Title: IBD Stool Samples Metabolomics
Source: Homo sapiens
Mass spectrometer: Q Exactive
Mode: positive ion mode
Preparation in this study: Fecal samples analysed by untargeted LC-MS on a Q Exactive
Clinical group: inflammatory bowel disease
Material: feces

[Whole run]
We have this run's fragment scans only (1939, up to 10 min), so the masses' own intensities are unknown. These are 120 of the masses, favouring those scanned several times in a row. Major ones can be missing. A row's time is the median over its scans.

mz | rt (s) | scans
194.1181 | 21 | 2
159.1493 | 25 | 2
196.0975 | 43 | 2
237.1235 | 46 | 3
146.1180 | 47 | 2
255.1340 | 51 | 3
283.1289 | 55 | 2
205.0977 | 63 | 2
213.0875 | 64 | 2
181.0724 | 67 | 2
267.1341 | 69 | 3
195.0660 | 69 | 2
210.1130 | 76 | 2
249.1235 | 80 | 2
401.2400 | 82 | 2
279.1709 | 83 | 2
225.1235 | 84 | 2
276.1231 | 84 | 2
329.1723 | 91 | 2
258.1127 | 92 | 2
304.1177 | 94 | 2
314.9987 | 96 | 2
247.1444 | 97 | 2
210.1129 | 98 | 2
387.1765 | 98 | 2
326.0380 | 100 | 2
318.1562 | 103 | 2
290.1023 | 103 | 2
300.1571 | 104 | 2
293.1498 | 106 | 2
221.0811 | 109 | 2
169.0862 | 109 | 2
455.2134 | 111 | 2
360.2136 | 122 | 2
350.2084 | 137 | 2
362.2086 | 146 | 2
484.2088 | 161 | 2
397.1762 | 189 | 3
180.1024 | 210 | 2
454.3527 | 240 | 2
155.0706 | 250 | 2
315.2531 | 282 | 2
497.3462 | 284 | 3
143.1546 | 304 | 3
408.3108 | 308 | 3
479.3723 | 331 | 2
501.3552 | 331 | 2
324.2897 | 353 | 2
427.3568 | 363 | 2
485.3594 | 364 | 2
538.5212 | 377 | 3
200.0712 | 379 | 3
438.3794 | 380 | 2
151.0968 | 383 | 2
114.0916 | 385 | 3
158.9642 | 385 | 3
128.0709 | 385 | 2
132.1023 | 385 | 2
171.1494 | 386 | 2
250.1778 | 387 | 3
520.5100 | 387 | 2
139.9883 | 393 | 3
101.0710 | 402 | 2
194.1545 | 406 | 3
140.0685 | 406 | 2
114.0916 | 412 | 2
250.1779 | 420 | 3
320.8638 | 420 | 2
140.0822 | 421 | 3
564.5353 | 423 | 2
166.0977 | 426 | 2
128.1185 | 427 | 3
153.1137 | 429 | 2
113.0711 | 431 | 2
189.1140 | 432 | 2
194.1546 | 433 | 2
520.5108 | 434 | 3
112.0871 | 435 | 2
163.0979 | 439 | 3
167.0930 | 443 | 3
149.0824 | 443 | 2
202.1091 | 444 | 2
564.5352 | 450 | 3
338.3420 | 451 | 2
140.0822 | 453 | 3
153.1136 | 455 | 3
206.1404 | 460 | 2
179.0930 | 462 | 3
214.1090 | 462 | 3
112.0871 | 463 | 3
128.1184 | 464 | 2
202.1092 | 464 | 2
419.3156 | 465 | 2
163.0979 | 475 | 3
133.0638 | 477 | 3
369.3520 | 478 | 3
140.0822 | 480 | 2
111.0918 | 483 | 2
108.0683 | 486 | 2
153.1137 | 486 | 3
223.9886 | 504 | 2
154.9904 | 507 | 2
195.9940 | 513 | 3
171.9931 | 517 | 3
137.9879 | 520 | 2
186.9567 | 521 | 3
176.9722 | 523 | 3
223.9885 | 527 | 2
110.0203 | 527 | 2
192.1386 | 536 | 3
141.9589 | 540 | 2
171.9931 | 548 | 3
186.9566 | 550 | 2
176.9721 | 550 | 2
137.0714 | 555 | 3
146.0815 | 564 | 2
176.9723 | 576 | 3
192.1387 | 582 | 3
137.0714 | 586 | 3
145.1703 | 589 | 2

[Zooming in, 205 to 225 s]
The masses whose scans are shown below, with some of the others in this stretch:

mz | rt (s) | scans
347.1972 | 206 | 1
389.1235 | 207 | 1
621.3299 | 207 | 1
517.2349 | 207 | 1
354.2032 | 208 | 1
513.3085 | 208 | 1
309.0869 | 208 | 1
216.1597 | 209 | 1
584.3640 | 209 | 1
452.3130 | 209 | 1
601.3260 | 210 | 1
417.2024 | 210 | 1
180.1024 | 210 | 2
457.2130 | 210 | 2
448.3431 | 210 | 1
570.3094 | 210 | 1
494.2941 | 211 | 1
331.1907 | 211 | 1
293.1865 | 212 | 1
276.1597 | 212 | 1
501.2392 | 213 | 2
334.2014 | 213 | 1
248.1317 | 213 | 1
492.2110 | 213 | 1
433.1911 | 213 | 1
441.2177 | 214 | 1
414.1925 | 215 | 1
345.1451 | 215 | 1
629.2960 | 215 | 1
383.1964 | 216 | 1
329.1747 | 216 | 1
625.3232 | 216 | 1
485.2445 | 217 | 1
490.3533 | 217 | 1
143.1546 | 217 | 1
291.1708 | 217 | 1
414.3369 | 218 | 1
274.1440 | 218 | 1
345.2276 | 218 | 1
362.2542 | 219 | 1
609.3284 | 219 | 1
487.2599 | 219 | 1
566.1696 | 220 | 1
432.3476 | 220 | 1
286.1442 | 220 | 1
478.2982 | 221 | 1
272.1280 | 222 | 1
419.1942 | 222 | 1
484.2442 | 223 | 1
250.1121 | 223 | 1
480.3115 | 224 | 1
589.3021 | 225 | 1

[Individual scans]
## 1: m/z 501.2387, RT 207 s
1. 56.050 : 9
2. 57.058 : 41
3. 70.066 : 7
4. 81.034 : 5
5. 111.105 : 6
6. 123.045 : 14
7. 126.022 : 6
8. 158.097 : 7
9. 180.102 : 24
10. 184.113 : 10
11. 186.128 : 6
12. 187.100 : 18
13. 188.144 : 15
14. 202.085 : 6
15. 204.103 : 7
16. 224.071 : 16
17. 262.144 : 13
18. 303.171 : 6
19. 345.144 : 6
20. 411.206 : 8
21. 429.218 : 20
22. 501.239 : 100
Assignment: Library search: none. Candidate ion formulas, none certain: C30H33N2O5+, score 0.48. By mass alone: 158.097 C11H12N+, 123.045 C7H7O2+, 81.034 C5H5O+, 70.066 C4H8N+, 56.050 C3H6N+. Often a marker: 70.066 (proline immonium); isomers are possible.

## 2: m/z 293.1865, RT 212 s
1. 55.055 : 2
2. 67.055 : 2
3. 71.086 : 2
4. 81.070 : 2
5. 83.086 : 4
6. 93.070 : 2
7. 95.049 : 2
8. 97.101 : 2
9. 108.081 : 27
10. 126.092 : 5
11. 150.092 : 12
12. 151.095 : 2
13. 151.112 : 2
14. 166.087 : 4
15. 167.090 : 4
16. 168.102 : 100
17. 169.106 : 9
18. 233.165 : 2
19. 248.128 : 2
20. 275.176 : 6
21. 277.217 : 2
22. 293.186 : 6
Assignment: Ion formula C16H25N2O3+; adduct and structure open. Confidence 0.98.
Annotated peaks:
293.186 C16H25N2O3+ (precursor)
275.176 C16H23N2O2+ loss of H2O
168.102 C9H14NO2+
150.092 C9H12NO+
126.092 C7H12NO+
108.081 C7H10N+
83.086 C6H11+

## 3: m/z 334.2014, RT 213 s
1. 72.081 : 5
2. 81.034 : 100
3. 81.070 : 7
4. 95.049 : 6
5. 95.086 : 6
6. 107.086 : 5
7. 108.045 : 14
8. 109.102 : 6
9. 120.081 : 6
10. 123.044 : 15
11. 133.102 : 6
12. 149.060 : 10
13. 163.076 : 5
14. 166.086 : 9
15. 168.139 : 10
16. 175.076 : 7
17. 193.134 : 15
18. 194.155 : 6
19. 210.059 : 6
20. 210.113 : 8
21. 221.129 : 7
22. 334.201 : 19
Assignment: Likely formula C19H27NO4 ([M+H]+, ion C19H28NO4+). Confidence 0.77.
Annotated peaks:
334.201 C19H28NO4+ (precursor)
210.113 C11H16NO3+
194.155 C12H20NO+
175.076 C11H11O2+
168.139 C10H18NO+
166.086 C9H12NO2+
163.076 C10H11O2+
149.060 C9H9O2+
133.102 C10H13+
123.044 C7H7O2+
120.081 C8H10N+
109.102 C8H13+
108.045 C6H6NO+
107.086 C8H11+
95.086 C7H11+
95.049 C6H7O+
81.070 C6H9+
81.034 C5H5O+
72.081 C4H10N+
Structure candidates for C19H27NO4 [M+H]+, most likely first:
0.14 CCCCOC(=O)C1C2C=CC3(CN(C4CCCCC4)C(=O)C13)O2
0.86 something else

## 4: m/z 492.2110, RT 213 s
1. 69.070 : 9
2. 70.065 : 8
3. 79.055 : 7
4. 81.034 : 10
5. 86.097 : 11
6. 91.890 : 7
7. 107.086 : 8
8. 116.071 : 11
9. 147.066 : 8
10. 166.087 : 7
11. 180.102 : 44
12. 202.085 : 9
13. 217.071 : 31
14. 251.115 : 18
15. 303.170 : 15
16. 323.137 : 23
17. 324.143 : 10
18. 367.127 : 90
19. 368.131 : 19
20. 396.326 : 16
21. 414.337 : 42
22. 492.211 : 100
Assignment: Tentative composition C25H31N3NaO6+. Confidence 0.54.
Annotated peaks:
492.211 C25H31N3NaO6+ (precursor)
367.127 C18H20N2NaO5+
323.137 C17H20N2NaO3+
303.170 C17H23N2O3+
251.115 C14H16N2NaO+
217.071 C9H13O6+
202.085 C10H13NNaO2+
180.102 C10H14NO2+
166.087 C9H12NO2+
147.066 C6H11O4+
116.071 C5H10NO2+
107.086 C8H11+
86.097 C5H12N+
81.034 C5H5O+
79.055 C6H7+
70.065 C4H8N+
69.070 C5H9+

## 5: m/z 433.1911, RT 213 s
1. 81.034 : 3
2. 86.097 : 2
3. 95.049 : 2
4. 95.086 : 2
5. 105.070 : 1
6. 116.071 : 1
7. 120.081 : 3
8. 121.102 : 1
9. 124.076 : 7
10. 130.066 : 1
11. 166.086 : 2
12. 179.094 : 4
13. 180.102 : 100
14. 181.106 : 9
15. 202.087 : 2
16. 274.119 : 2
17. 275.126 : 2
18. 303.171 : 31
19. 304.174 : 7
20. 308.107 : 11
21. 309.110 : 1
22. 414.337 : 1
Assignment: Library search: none. Candidate ion formulas, none certain: C21H29N4O4S+, score 0.46. By mass alone: 124.076 C7H10NO+.

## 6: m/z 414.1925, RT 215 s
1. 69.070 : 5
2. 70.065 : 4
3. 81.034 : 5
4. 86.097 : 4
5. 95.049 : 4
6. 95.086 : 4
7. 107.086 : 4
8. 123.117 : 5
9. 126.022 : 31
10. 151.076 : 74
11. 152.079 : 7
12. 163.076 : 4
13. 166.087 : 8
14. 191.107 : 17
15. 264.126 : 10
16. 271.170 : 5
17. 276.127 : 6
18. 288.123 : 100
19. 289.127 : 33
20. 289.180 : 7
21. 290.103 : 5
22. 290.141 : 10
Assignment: Likely formula C20H31NO6S ([M+H]+, ion C20H32NO6S+).

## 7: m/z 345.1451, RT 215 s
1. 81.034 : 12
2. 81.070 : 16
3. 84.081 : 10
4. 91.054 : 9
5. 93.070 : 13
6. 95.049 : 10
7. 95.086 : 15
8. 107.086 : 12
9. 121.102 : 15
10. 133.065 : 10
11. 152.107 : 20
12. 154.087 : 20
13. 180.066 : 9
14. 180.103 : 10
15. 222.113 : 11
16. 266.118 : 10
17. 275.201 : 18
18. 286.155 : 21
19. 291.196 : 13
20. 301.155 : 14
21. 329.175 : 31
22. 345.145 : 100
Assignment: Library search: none. No confident formula. Losses from the precursor: CO2 to 301.155. By mass alone: 154.087 C8H12NO2+, 152.107 C9H14NO+, 121.102 C9H13+, 107.086 C8H11+, 95.086 C7H11+, 95.049 C6H7O+, 93.070 C7H9+, 91.054 C7H7+, 84.081 C5H10N+, 81.070 C6H9+, 81.034 C5H5O+. Often a marker: 91.054 (benzyl or tropylium), 84.081 (lysine or pipecolate immonium); isomers are possible.

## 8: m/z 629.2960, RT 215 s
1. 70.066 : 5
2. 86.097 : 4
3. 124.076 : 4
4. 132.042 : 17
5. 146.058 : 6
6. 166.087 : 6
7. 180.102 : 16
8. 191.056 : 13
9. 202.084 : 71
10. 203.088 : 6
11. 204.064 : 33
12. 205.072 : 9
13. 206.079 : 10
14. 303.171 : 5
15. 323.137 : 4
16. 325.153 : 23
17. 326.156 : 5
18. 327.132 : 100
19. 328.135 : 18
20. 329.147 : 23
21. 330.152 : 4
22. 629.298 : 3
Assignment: Likely formula C33H42N4O7 ([M+Na]+, ion C33H42N4NaO7+). Confidence 0.70.
Annotated peaks:
629.298 C33H42N4NaO7+ (precursor)
206.079 C9H13NNaO3+
205.072 C9H9N4O2+
204.064 C9H11NNaO3+
202.084 C10H13NNaO2+
191.056 C7H11O6+
180.102 C10H14NO2+
166.087 C9H12NO2+
146.058 C7H9NNaO+
132.042 C6H7NNaO+
86.097 C5H12N+
70.066 C4H8N+

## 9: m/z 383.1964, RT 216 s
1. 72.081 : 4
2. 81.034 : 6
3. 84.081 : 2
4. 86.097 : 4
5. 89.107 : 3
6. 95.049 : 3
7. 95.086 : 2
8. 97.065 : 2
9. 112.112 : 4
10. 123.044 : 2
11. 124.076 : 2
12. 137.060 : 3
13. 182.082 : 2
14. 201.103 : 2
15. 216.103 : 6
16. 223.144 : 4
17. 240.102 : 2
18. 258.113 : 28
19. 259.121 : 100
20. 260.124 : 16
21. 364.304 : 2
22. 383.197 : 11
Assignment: Tentative composition C22H27N2O4+. Confidence 0.72.
Annotated peaks:
383.197 C22H27N2O4+ (precursor)
259.121 C15H17NO3+•
258.113 C15H16NO3+
216.103 C13H14NO2+
112.112 C7H14N+
86.097 C5H12N+
81.034 C5H5O+

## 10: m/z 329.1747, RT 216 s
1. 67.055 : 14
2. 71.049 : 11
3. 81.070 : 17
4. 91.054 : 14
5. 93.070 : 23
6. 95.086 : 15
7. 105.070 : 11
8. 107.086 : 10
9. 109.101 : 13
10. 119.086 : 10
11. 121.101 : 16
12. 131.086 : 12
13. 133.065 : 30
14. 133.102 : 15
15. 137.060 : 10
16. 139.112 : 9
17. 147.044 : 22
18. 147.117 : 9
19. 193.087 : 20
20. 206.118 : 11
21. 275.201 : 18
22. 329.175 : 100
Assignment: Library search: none. No confident formula. By mass alone: 147.117 C11H15+, 139.112 C9H15O+, 137.060 C8H9O2+, 133.102 C10H13+, 131.086 C10H11+, 121.101 C9H13+, 119.086 C9H11+, 109.101 C8H13+, 107.086 C8H11+, 105.070 C8H9+, 95.086 C7H11+, 93.070 C7H9+, 91.054 C7H7+, 81.070 C6H9+, 71.049 C4H7O+, 67.055 C5H7+. Often a marker: 91.054 (benzyl or tropylium); isomers are possible.

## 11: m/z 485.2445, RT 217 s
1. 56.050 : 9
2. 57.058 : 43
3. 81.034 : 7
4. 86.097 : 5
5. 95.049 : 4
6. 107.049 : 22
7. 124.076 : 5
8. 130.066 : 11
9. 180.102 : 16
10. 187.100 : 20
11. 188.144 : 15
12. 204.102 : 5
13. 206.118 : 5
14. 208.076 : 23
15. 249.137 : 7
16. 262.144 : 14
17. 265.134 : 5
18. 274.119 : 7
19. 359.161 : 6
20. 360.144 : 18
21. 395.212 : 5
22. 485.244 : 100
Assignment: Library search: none. Candidate ion formulas, none certain: C30H33N2O4+, score 0.33; C27H34FN2O5+, score 0.13. By mass alone: 130.066 C9H8N+, 124.076 C7H10NO+, 107.049 C7H7O+, 95.049 C6H7O+, 86.097 C5H12N+, 81.034 C5H5O+, 56.050 C3H6N+. Often a marker: 130.066 (indole methylene); isomers are possible.

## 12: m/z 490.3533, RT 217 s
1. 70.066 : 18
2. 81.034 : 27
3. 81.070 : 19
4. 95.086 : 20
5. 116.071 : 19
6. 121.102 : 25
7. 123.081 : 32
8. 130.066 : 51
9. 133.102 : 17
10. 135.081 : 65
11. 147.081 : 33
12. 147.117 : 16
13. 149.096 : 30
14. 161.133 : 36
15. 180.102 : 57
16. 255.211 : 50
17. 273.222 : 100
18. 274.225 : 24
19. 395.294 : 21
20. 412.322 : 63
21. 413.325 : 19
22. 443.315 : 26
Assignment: Ion formula C29H48NO5+; adduct and structure open. Confidence 0.97.
Annotated peaks:
443.315 C28H43O4+ loss of CH5NO
412.322 C27H42NO2+ loss of C2H6O3
395.294 C27H39O2+
273.222 C19H29O+
255.211 C19H27+
180.102 C10H14NO2+
161.133 C12H17+
149.096 C10H13O+
147.117 C11H15+
147.081 C10H11O+
135.081 C9H11O+
133.102 C10H13+
130.066 C9H8N+
123.081 C8H11O+
121.102 C9H13+
116.071 C5H10NO2+
95.086 C7H11+
81.070 C6H9+
81.034 C5H5O+
70.066 C4H8N+

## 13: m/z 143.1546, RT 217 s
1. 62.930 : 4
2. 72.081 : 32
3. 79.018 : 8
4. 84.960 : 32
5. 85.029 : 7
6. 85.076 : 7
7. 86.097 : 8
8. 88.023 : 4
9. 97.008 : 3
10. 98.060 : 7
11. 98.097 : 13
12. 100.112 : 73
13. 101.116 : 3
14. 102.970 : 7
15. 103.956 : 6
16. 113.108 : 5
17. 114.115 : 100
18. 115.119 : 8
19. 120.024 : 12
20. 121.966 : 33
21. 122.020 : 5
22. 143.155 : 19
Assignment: Likely formula C8H18N2 ([M+H]+, ion C8H19N2+). Confidence 0.82.
Annotated peaks:
143.155 C8H19N2+ (precursor)
113.108 C6H13N2+ loss of C2H6
100.112 C6H14N+ loss of C2H5N
98.097 C6H12N+ loss of C2H7N
86.097 C5H12N+ loss of C3H7N
85.076 C4H9N2+ loss of C4H10
72.081 C4H10N+ loss of C4H9N

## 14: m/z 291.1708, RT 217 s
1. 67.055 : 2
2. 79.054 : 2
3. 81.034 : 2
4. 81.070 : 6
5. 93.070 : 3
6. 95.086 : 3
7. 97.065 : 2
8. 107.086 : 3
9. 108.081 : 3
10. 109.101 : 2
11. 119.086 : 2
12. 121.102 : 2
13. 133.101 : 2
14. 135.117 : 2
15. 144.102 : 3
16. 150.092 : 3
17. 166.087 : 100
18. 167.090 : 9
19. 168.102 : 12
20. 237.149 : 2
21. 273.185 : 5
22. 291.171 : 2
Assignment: Tentative composition C16H23N2O3+. Possibly formed in the source. Confidence 0.64.
Annotated peaks:
291.171 C16H23N2O3+ (precursor)
168.102 C9H14NO2+
166.087 C9H12NO2+
81.070 C6H9+

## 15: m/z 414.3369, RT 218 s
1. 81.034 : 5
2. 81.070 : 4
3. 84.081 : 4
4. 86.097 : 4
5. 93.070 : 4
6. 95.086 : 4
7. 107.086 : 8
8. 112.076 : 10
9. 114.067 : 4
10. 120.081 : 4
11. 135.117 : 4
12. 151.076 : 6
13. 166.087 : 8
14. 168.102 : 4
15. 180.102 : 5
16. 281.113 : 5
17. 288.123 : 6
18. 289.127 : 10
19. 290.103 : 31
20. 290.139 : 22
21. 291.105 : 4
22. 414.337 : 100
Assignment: Ion formula C27H44NO2+; adduct and structure open. This scan alone may not settle the call.

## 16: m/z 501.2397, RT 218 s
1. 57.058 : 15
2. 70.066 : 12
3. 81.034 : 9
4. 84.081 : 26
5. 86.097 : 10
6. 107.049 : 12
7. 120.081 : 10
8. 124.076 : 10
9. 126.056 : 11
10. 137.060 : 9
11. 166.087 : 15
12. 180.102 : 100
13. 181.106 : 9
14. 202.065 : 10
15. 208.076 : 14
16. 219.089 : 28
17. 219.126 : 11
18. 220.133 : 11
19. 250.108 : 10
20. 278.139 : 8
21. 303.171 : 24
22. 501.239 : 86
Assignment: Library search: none. Candidate ion formulas, none certain: C30H33N2O5+, score 0.10. By mass alone: 126.056 C6H8NO2+, 124.076 C7H10NO+, 120.081 C8H10N+, 107.049 C7H7O+, 86.097 C5H12N+, 84.081 C5H10N+, 81.034 C5H5O+, 70.066 C4H8N+. Often a marker: 84.081 (lysine or pipecolate immonium); isomers are possible.

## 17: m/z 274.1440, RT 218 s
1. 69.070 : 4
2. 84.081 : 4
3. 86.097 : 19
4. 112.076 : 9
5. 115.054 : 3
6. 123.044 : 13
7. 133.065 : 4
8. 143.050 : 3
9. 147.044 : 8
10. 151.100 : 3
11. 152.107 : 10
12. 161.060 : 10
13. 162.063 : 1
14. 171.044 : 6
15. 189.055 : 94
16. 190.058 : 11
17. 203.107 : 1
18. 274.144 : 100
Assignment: Tentatively O=C(C=CC=Cc1ccc(O)c(O)c1)N1CCCCC1 (C16H19NO3, [M+H]+). Confidence 0.66.
Annotated peaks:
274.144 C16H20NO3+ (precursor)
189.055 C11H9O3+ loss of C5H11N
171.044 C11H7O2+
161.060 C10H9O2+
152.107 C9H14NO+
147.044 C9H7O2+
133.065 C9H9O+
123.044 C7H7O2+
112.076 C6H10NO+
86.097 C5H12N+
84.081 C5H10N+
69.070 C5H9+
Structure candidates for C16H19NO3 [M+H]+, most likely first:
0.66 O=C(C=CC=Cc1ccc(O)c(O)c1)N1CCCCC1
0.34 something else

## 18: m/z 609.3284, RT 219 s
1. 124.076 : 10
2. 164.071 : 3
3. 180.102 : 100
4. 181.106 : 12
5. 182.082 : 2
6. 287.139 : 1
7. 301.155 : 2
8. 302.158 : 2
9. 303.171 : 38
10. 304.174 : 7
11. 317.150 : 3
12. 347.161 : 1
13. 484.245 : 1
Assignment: Tentative composition C33H45N4O7+. Confidence 0.87.
Annotated peaks:
303.171 C17H23N2O3+
180.102 C10H14NO2+
124.076 C7H10NO+

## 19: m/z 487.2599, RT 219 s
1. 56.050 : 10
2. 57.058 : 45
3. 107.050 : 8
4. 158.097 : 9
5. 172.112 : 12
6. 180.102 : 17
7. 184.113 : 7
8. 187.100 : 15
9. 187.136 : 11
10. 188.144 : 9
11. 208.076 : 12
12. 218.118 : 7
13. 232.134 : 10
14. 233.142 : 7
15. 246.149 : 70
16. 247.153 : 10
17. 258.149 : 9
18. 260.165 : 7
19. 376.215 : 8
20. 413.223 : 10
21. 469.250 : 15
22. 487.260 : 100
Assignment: Likely formula C30H34N2O4 ([M+H]+, ion C30H35N2O4+). Confidence 0.82.
Annotated peaks:
487.260 C30H35N2O4+ (precursor)
469.250 C30H33N2O3+ loss of H2O
413.223 C27H29N2O2+ loss of C3H6O2
376.215 C24H28N2O2+•
260.165 C16H22NO2+
258.149 C16H20NO2+
246.149 C15H20NO2+
233.142 C14H19NO2+•
232.134 C14H18NO2+
218.118 C13H16NO2+
208.076 C14H10NO+
188.144 C13H18N+
187.136 C13H17N+•
187.100 C12H13NO+•
184.113 C13H14N+
180.102 C10H14NO2+
172.112 C12H14N+
158.097 C11H12N+
107.050 C7H7O+
56.050 C3H6N+

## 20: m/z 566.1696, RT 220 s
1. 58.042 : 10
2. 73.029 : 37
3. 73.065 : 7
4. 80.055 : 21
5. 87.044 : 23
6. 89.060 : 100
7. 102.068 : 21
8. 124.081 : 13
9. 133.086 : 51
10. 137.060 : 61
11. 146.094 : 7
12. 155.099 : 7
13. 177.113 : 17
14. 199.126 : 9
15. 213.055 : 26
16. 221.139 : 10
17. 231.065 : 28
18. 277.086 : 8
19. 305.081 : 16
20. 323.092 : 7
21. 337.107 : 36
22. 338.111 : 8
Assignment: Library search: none. No confident formula. By mass alone: 133.086 C6H13O3+, 89.060 C4H9O2+, 87.044 C4H7O2+, 73.065 C4H9O+, 73.029 C3H5O2+. Often a marker: 133.086 (polyethylene glycol unit), 89.060 (polyethylene glycol unit); isomers are possible.

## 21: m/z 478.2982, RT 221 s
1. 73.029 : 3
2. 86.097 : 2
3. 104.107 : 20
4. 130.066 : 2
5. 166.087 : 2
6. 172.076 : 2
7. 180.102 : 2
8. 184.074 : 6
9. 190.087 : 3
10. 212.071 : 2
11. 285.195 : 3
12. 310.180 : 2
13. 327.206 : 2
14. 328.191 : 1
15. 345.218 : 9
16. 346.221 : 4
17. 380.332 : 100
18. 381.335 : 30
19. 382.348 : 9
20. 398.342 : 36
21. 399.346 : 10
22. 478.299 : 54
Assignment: Tentative composition C27H44NO4S+. Confidence 0.63.
Annotated peaks:
478.299 C27H44NO4S+ (precursor)
398.342 C27H44NO+ loss of SO3
382.348 C27H44N+ loss of O4S
380.332 C27H42N+ loss of H2O4S
346.221 C21H32NOS+
104.107 C5H14NO+

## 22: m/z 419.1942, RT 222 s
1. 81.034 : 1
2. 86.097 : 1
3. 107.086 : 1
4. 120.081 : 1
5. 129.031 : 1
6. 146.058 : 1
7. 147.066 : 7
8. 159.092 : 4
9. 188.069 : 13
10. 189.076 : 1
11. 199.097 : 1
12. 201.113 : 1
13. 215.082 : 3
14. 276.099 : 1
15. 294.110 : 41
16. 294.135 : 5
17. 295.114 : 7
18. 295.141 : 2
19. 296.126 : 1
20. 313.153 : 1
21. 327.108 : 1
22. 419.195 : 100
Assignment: Tentative composition C23H28N2NaO4+. Confidence 0.60.
Annotated peaks:
419.195 C23H28N2NaO4+ (precursor)
294.135 C16H19N2NaO2+•
294.110 C16H17NNaO3+
215.082 C12H11N2O2+
188.069 C9H11NNaO2+
159.092 C10H11N2+
147.066 C6H11O4+

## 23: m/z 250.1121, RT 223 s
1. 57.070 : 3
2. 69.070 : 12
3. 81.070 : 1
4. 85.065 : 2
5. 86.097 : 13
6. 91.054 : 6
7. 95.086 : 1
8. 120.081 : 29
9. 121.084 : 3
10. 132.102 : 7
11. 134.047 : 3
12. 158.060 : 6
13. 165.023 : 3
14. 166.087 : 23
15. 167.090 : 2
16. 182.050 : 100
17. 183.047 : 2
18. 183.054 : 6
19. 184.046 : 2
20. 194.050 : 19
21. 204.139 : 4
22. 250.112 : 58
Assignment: Tentatively N-(3-methylbut-2-enyl)-2-methylsulfanyl-7H-purin-6-amine, CSc1nc(NCC=C(C)C)c2[nH]cnc2n1 (C11H15N5S, [M+H]+). Confidence 0.57.
Annotated peaks:
250.112 C11H16N5S+ (precursor)
194.050 C7H8N5S+ loss of C4H8
182.050 C6H8N5S+ loss of C5H8
120.081 C8H10N+
91.054 C7H7+
86.097 C5H12N+
69.070 C5H9+
Structure candidates for C11H15N5S [M+H]+, most likely first:
0.57 N-(3-methylbut-2-enyl)-2-methylsulfanyl-7H-purin-6-amine, CSc1nc(NCC=C(C)C)c2[nH]cnc2n1
0.43 something else

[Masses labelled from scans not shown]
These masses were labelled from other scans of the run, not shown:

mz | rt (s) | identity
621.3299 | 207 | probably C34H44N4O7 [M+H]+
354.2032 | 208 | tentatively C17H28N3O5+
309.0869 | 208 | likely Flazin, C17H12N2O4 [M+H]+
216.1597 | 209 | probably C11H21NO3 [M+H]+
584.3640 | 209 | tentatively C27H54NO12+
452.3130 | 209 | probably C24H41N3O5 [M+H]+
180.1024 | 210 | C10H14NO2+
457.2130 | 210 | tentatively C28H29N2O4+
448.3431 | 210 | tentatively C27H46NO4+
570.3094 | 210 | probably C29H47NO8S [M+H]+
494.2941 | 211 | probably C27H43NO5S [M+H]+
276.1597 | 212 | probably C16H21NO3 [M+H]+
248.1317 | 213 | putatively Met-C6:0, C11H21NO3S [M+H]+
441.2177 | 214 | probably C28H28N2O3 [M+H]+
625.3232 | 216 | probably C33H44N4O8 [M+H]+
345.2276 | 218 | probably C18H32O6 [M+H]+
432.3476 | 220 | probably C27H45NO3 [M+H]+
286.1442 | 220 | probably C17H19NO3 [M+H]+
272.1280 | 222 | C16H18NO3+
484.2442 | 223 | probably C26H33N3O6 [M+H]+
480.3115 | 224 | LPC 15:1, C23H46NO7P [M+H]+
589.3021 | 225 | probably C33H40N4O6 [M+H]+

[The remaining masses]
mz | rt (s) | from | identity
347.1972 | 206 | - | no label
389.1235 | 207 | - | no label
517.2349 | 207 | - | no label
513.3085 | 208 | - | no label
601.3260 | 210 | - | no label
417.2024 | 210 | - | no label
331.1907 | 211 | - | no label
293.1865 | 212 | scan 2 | C16H25N2O3+
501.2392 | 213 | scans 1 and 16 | no label
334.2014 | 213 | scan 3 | probably C19H27NO4 [M+H]+
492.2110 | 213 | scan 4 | tentatively C25H31N3NaO6+
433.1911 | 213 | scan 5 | no label
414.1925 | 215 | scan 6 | probably C20H31NO6S [M+H]+
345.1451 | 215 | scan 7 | no label
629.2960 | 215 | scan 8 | probably C33H42N4O7 [M+Na]+
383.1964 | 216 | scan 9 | tentatively C22H27N2O4+
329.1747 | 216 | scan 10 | no label
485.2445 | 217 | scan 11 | no label
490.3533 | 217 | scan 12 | C29H48NO5+
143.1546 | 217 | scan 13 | probably C8H18N2 [M+H]+
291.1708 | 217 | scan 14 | tentatively C16H23N2O3+
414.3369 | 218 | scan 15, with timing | probably [M+H-H2O]+ of the molecule that gives 432.3476 (C27H45NO3)
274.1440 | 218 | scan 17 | tentatively O=C(C=CC=Cc1ccc(O)c(O)c1)N1CCCCC1, C16H19NO3 [M+H]+
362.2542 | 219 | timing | probably [M+NH4]+ of the molecule that gives 345.2276 (C18H32O6)
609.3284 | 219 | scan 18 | tentatively C33H45N4O7+
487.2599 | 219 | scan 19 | probably C30H34N2O4 [M+H]+
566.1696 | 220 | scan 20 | no label
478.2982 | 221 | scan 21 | tentatively C27H44NO4S+
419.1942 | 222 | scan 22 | tentatively C23H28N2NaO4+
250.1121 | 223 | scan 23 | tentatively N-(3-methylbut-2-enyl)-2-methylsulfanyl-7H-purin-6-amine, C11H15N5S [M+H]+

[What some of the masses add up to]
- At 218 s, 2 masses probably come from one molecule, C18H32O6: 345.2276 [M+H]+ and 362.2542 [M+NH4]+.
- At 220 s, 2 masses probably come from one molecule, C27H45NO3: 432.3476 [M+H]+ and 414.3369 [M+H-H2O]+.